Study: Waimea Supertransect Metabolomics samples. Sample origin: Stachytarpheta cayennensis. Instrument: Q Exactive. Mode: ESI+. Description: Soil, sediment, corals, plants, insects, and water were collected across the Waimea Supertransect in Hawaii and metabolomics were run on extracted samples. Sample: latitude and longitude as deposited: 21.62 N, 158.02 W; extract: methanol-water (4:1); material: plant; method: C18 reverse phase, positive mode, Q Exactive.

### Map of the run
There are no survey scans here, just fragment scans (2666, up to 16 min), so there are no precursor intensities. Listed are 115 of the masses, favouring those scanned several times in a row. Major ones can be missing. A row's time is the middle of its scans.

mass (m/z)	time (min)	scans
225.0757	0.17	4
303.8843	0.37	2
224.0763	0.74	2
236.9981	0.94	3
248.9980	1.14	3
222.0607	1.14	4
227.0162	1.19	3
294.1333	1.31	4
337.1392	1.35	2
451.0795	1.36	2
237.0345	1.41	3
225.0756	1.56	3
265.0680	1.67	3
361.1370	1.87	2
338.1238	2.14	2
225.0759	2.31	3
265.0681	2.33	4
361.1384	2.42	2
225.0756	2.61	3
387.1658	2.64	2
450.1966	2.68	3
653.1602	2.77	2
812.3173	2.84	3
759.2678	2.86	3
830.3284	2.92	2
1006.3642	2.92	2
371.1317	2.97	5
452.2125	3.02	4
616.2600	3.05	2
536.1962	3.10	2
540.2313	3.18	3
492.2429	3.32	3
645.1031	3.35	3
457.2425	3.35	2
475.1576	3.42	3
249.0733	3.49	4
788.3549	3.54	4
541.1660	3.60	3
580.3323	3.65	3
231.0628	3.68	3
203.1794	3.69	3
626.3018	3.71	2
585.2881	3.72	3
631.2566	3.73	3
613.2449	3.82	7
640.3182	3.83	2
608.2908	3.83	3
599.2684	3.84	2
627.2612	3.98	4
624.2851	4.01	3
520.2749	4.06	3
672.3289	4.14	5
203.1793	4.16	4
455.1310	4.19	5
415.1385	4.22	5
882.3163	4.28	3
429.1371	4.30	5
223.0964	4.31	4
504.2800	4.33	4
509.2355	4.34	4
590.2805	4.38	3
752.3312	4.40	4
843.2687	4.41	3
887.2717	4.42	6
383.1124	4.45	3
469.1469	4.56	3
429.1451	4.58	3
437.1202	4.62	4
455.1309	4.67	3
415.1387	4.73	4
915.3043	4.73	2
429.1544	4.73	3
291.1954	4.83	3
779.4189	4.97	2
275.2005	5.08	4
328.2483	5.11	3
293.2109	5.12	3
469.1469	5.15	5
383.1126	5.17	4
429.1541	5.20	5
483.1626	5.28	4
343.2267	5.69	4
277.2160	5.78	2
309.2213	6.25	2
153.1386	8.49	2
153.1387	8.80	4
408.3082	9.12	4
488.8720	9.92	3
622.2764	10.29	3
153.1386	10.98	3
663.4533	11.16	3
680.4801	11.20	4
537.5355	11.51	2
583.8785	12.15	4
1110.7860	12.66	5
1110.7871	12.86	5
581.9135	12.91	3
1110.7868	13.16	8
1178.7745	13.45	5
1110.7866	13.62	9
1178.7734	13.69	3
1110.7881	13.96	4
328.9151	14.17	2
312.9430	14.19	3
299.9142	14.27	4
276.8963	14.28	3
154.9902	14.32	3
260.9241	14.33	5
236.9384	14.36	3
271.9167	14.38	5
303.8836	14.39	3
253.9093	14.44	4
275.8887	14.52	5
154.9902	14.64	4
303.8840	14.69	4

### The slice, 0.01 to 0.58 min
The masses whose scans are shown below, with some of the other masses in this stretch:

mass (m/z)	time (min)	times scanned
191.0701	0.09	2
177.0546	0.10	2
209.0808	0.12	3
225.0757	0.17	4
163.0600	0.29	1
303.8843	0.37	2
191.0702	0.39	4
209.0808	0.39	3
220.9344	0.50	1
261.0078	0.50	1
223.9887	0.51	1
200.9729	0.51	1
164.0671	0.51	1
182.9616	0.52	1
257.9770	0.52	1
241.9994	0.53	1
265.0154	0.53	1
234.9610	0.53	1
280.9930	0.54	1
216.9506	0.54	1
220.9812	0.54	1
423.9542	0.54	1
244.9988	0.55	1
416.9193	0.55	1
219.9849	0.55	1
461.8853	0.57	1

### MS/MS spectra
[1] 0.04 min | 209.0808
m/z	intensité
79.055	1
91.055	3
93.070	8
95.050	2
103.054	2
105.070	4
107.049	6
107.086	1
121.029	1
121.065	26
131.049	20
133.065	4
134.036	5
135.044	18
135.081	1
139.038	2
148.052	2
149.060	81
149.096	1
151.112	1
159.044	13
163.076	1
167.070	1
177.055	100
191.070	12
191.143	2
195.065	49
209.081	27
Ion formula C11H13O4+; adduct and structure open.
Assigned peaks: 209.081 C11H13O4+ precursor; 195.065 C10H11O4+ (loss of CH2); 191.070 C11H11O3+ (loss of H2O); 177.055 C10H9O3+ (loss of CH4O); 159.044 C10H7O2+; 149.060 C9H9O2+ (loss of C2H4O2); 135.044 C8H7O2+ (loss of C3H6O2); 133.065 C9H9O+ (loss of C2H4O3); 131.049 C9H7O+ (loss of C2H6O3); 121.065 C8H9O+ (loss of C3H4O3); 107.049 C7H7O+; 105.070 C8H9+; 93.070 C7H9+

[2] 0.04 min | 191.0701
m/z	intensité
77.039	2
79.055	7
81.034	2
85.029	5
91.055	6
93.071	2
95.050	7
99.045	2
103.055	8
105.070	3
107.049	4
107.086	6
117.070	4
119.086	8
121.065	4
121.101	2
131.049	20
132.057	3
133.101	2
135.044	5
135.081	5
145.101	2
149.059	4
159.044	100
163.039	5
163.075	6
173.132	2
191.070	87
Ion formula C11H11O3+; adduct and structure open.
Assigned peaks: 191.070 C11H11O3+ precursor; 163.075 C10H11O2+ (loss of CO); 163.039 C9H7O3+ (loss of C2H4); 159.044 C10H7O2+ (loss of CH4O); 135.081 C9H11O+ (loss of C2O2); 135.044 C8H7O2+ (loss of C3H4O); 131.049 C9H7O+ (loss of C2H4O2); 119.086 C9H11+ (loss of C2O3); 107.086 C8H11+ (loss of C3O3); 107.049 C7H7O+ (loss of C4H4O2); 103.055 C8H7+ (loss of C3H4O3); 95.050 C6H7O+ (loss of C5H4O2); 91.055 C7H7+; 85.029 C4H5O2+; 79.055 C6H7+

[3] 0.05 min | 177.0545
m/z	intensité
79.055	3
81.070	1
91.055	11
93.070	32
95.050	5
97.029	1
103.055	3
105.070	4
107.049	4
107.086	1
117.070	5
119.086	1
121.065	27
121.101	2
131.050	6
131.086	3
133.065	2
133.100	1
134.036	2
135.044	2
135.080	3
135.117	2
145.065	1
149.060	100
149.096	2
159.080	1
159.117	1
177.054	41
Ion formula C10H9O3+; adduct and structure open.
Assigned peaks: 177.054 C10H9O3+ precursor; 149.060 C9H9O2+ (loss of CO); 131.050 C9H7O+ (loss of CH2O2); 121.065 C8H9O+ (loss of C2O2); 107.049 C7H7O+ (loss of C3H2O2); 95.050 C6H7O+ (loss of C4H2O2); 93.070 C7H9+ (loss of C3O3); 91.055 C7H7+ (loss of C3H2O3)

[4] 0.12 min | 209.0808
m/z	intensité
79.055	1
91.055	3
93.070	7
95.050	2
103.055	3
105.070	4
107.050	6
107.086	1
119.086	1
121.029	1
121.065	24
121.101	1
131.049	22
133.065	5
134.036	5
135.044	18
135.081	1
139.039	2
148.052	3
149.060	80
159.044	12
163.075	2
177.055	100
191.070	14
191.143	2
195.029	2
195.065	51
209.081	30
Ion formula C11H13O4+; adduct and structure open.
Assigned peaks: 209.081 C11H13O4+ precursor; 195.065 C10H11O4+ (loss of CH2); 191.070 C11H11O3+ (loss of H2O); 177.055 C10H9O3+ (loss of CH4O); 159.044 C10H7O2+; 149.060 C9H9O2+ (loss of C2H4O2); 135.044 C8H7O2+ (loss of C3H6O2); 133.065 C9H9O+ (loss of C2H4O3); 131.049 C9H7O+ (loss of C2H6O3); 121.065 C8H9O+ (loss of C3H4O3); 107.050 C7H7O+; 105.070 C8H9+; 93.070 C7H9+

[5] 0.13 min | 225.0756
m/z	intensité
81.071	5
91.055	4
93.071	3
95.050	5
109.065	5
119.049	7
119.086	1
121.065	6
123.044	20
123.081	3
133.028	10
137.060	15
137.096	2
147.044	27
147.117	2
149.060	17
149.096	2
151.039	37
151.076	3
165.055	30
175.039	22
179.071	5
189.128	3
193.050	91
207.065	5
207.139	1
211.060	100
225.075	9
Ion formula C11H13O5+; adduct and structure open.
Assigned peaks: 225.075 C11H13O5+ precursor; 211.060 C10H11O5+ (loss of CH2); 207.065 C11H11O4+ (loss of H2O); 193.050 C10H9O4+ (loss of CH4O); 179.071 C10H11O3+ (loss of CH2O2); 175.039 C10H7O3+; 165.055 C9H9O3+ (loss of C2H4O2); 151.039 C8H7O3+ (loss of C3H6O2); 149.060 C9H9O2+ (loss of C2H4O3); 147.044 C9H7O2+ (loss of C2H6O3); 137.060 C8H9O2+ (loss of C3H4O3); 133.028 C8H5O2+ (loss of C3H8O3); 123.044 C7H7O2+; 121.065 C8H9O+; 119.049 C8H7O+; 109.065 C7H9O+; 95.050 C6H7O+; 91.055 C7H7+; 81.071 C6H9+

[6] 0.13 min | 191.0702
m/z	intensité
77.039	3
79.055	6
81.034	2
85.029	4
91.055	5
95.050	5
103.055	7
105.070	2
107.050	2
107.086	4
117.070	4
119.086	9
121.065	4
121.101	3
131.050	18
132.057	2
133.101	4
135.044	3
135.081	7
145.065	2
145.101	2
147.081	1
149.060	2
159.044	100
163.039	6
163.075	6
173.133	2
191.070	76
Ion formula C11H11O3+; adduct and structure open.
Assigned peaks: 191.070 C11H11O3+ precursor; 163.075 C10H11O2+ (loss of CO); 163.039 C9H7O3+ (loss of C2H4); 159.044 C10H7O2+ (loss of CH4O); 135.081 C9H11O+ (loss of C2O2); 131.050 C9H7O+ (loss of C2H4O2); 119.086 C9H11+ (loss of C2O3); 107.086 C8H11+ (loss of C3O3); 103.055 C8H7+ (loss of C3H4O3); 95.050 C6H7O+ (loss of C5H4O2); 91.055 C7H7+; 85.029 C4H5O2+; 79.055 C6H7+

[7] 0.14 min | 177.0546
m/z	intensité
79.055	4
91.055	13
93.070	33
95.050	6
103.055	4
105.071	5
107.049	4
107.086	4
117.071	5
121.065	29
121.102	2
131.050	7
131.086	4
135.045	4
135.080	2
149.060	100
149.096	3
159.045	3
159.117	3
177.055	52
Ion formula C10H9O3+; adduct and structure open.
Assigned peaks: 177.055 C10H9O3+ precursor; 149.060 C9H9O2+ (loss of CO); 131.050 C9H7O+ (loss of CH2O2); 121.065 C8H9O+ (loss of C2O2); 105.071 C8H9+ (loss of C2O3); 95.050 C6H7O+ (loss of C4H2O2); 93.070 C7H9+ (loss of C3O3); 91.055 C7H7+ (loss of C3H2O3)

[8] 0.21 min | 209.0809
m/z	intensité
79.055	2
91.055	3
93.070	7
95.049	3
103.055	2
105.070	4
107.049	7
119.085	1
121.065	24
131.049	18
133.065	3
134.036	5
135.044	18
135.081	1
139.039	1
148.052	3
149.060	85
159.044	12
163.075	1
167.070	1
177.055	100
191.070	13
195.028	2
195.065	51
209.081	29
Ion formula C11H13O4+; adduct and structure open.
Assigned peaks: 209.081 C11H13O4+ precursor; 195.065 C10H11O4+ (loss of CH2); 191.070 C11H11O3+ (loss of H2O); 177.055 C10H9O3+ (loss of CH4O); 159.044 C10H7O2+; 149.060 C9H9O2+ (loss of C2H4O2); 135.044 C8H7O2+ (loss of C3H6O2); 131.049 C9H7O+ (loss of C2H6O3); 121.065 C8H9O+ (loss of C3H4O3); 107.049 C7H7O+; 105.070 C8H9+; 93.070 C7H9+

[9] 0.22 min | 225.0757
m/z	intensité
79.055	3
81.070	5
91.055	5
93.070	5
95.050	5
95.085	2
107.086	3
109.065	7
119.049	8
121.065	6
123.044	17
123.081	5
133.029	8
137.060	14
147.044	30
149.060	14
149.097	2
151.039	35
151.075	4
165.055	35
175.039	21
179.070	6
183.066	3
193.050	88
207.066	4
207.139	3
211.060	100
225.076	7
Ion formula C11H13O5+; adduct and structure open.
Assigned peaks: 225.076 C11H13O5+ precursor; 211.060 C10H11O5+ (loss of CH2); 207.066 C11H11O4+ (loss of H2O); 193.050 C10H9O4+ (loss of CH4O); 179.070 C10H11O3+ (loss of CH2O2); 175.039 C10H7O3+; 165.055 C9H9O3+ (loss of C2H4O2); 151.039 C8H7O3+ (loss of C3H6O2); 149.060 C9H9O2+ (loss of C2H4O3); 147.044 C9H7O2+ (loss of C2H6O3); 137.060 C8H9O2+ (loss of C3H4O3); 133.029 C8H5O2+ (loss of C3H8O3); 123.081 C8H11O+; 123.044 C7H7O2+; 121.065 C8H9O+; 119.049 C8H7O+; 109.065 C7H9O+; 95.050 C6H7O+; 93.070 C7H9+; 91.055 C7H7+; 81.070 C6H9+

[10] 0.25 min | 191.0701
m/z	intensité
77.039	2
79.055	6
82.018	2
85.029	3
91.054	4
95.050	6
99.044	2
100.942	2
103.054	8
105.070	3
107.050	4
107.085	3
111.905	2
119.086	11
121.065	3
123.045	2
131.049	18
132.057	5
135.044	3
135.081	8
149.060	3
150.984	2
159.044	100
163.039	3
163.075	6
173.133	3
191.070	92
Ion formula C11H11O3+; adduct and structure open.
Assigned peaks: 191.070 C11H11O3+ precursor; 163.075 C10H11O2+ (loss of CO); 159.044 C10H7O2+ (loss of CH4O); 135.081 C9H11O+ (loss of C2O2); 131.049 C9H7O+ (loss of C2H4O2); 119.086 C9H11+ (loss of C2O3); 103.054 C8H7+ (loss of C3H4O3); 95.050 C6H7O+ (loss of C5H4O2); 91.054 C7H7+; 79.055 C6H7+

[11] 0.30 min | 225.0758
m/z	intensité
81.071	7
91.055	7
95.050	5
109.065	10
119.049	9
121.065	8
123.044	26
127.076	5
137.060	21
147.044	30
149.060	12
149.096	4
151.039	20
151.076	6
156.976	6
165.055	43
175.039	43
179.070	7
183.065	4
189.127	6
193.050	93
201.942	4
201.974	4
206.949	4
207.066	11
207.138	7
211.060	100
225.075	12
Ion formula C11H13O5+; adduct and structure open.
Assigned peaks: 225.075 C11H13O5+ precursor; 211.060 C10H11O5+ (loss of CH2); 207.066 C11H11O4+ (loss of H2O); 193.050 C10H9O4+ (loss of CH4O); 179.070 C10H11O3+ (loss of CH2O2); 175.039 C10H7O3+; 165.055 C9H9O3+ (loss of C2H4O2); 151.076 C9H11O2+ (loss of C2H2O3); 151.039 C8H7O3+ (loss of C3H6O2); 149.060 C9H9O2+ (loss of C2H4O3); 147.044 C9H7O2+ (loss of C2H6O3); 137.060 C8H9O2+ (loss of C3H4O3); 127.076 C7H11O2+ (loss of C4H2O3); 123.044 C7H7O2+; 121.065 C8H9O+; 119.049 C8H7O+; 109.065 C7H9O+; 95.050 C6H7O+; 91.055 C7H7+; 81.071 C6H9+

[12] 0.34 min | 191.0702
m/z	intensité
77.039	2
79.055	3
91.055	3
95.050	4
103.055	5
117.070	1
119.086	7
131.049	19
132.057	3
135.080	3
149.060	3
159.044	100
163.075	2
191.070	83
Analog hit: Sinapyl alcohol | COc1cc(C=CCO)cc(OC)c1O | [M+H-H2O]+ | delta -2.0157 | -H2. That gives C11H11O3+. The scaffold is a hypothesis.
Assigned peaks: 191.070 C11H11O3+ precursor; 163.075 C10H11O2+ (loss of CO); 159.044 C10H7O2+ (loss of CH4O); 149.060 C9H9O2+ (loss of C2H2O); 135.080 C9H11O+ (loss of C2O2); 131.049 C9H7O+ (loss of C2H4O2); 119.086 C9H11+ (loss of C2O3); 117.070 C9H9+ (loss of C2H2O3); 103.055 C8H7+ (loss of C3H4O3); 95.050 C6H7O+ (loss of C5H4O2); 91.055 C7H7+; 79.055 C6H7+; 77.039 C6H5+

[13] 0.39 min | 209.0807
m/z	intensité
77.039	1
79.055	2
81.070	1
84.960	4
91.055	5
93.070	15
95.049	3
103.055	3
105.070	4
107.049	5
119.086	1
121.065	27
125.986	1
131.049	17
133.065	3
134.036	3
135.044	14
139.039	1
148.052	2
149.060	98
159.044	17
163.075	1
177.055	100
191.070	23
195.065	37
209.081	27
Ion formula C11H13O4+; adduct and structure open.
Assigned peaks: 209.081 C11H13O4+ precursor; 195.065 C10H11O4+ (loss of CH2); 191.070 C11H11O3+ (loss of H2O); 177.055 C10H9O3+ (loss of CH4O); 159.044 C10H7O2+; 149.060 C9H9O2+ (loss of C2H4O2); 135.044 C8H7O2+ (loss of C3H6O2); 131.049 C9H7O+ (loss of C2H6O3); 121.065 C8H9O+ (loss of C3H4O3); 107.049 C7H7O+; 105.070 C8H9+; 93.070 C7H9+; 91.055 C7H7+

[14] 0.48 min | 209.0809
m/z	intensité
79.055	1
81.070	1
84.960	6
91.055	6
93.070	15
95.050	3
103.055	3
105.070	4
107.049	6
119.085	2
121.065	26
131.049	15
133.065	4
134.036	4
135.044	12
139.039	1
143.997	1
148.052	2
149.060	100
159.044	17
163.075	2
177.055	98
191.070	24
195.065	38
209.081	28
Ion formula C11H13O4+; adduct and structure open.
Assigned peaks: 209.081 C11H13O4+ precursor; 195.065 C10H11O4+ (loss of CH2); 191.070 C11H11O3+ (loss of H2O); 177.055 C10H9O3+ (loss of CH4O); 159.044 C10H7O2+; 149.060 C9H9O2+ (loss of C2H4O2); 135.044 C8H7O2+ (loss of C3H6O2); 131.049 C9H7O+ (loss of C2H6O3); 121.065 C8H9O+ (loss of C3H4O3); 107.049 C7H7O+; 105.070 C8H9+; 93.070 C7H9+; 91.055 C7H7+

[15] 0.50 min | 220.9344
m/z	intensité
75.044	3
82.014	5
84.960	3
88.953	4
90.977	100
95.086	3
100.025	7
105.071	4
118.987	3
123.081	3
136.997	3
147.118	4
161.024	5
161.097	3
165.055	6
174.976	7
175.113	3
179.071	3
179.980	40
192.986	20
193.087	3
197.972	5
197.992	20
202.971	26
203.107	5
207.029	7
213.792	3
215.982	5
Reads as inorganic or metal-containing ion. This scan alone may not settle the call.

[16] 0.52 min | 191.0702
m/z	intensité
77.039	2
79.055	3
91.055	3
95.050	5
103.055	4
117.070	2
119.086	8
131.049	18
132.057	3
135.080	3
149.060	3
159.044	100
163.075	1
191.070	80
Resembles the [M+H-H2O]+ spectrum of Sinapyl alcohol (COc1cc(C=CCO)cc(OC)c1O, m/z 193.0859); the precursor differs by -H2. That gives C11H11O3+. The link is tentative.
Assigned peaks: 191.070 C11H11O3+ precursor; 163.075 C10H11O2+ (loss of CO); 159.044 C10H7O2+ (loss of CH4O); 149.060 C9H9O2+ (loss of C2H2O); 135.080 C9H11O+ (loss of C2O2); 131.049 C9H7O+ (loss of C2H4O2); 119.086 C9H11+ (loss of C2O3); 117.070 C9H9+ (loss of C2H2O3); 103.055 C8H7+ (loss of C3H4O3); 95.050 C6H7O+ (loss of C5H4O2); 91.055 C7H7+; 79.055 C6H7+; 77.039 C6H5+

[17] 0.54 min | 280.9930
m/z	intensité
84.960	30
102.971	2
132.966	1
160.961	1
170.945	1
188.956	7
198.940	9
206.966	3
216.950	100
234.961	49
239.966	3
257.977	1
Reads as inorganic or metal-containing ion.

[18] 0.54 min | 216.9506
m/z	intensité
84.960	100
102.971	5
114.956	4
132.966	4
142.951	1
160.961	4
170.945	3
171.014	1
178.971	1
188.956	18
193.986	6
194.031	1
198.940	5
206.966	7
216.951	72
Reads as inorganic or metal-containing ion.

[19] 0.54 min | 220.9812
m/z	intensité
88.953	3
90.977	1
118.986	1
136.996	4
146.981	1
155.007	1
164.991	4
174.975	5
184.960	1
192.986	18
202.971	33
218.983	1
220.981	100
Reads as inorganic or metal-containing ion.

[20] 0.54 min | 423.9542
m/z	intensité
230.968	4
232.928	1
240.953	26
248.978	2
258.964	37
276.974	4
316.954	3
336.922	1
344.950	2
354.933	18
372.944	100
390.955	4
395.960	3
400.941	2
Reads as inorganic or metal-containing ion.

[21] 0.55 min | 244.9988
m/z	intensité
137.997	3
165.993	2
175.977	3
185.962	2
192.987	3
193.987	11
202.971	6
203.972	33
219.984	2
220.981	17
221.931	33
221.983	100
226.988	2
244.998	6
Reads as inorganic or metal-containing ion.

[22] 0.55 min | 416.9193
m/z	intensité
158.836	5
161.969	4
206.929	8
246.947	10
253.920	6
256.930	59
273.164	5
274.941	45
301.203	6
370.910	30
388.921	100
Reads as inorganic or metal-containing ion.

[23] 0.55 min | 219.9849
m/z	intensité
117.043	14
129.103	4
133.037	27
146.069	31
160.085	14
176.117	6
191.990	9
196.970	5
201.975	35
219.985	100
Neutral losses: H2O to 201.975, CO to 191.990.

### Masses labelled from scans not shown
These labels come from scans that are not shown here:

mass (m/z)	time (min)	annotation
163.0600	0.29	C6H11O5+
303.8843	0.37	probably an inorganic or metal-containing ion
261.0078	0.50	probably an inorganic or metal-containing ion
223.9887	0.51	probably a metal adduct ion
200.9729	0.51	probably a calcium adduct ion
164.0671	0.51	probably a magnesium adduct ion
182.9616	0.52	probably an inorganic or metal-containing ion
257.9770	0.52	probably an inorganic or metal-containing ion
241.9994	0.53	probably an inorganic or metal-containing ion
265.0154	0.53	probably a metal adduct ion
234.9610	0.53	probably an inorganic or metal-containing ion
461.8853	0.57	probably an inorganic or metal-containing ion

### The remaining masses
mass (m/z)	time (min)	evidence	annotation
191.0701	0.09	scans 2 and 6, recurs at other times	C11H11O3+ (perhaps background, or a peak's tail)
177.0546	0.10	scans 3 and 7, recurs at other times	C10H9O3+ (perhaps background, or a peak's tail)
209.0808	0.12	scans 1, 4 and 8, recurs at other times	C11H13O4+ (perhaps background, or a peak's tail)
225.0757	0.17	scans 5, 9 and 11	C11H13O5+
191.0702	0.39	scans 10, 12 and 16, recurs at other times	C11H11O3+ (perhaps background, or a peak's tail)
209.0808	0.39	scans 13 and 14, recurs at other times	C11H13O4+ (perhaps background, or a peak's tail)
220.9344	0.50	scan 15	probably an inorganic or metal-containing ion
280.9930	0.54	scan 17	probably an inorganic or metal-containing ion
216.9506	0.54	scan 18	probably an inorganic or metal-containing ion
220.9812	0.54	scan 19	probably an inorganic or metal-containing ion
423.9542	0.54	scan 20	probably an inorganic or metal-containing ion
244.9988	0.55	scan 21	probably an inorganic or metal-containing ion
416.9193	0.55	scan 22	probably an inorganic or metal-containing ion
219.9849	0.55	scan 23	no label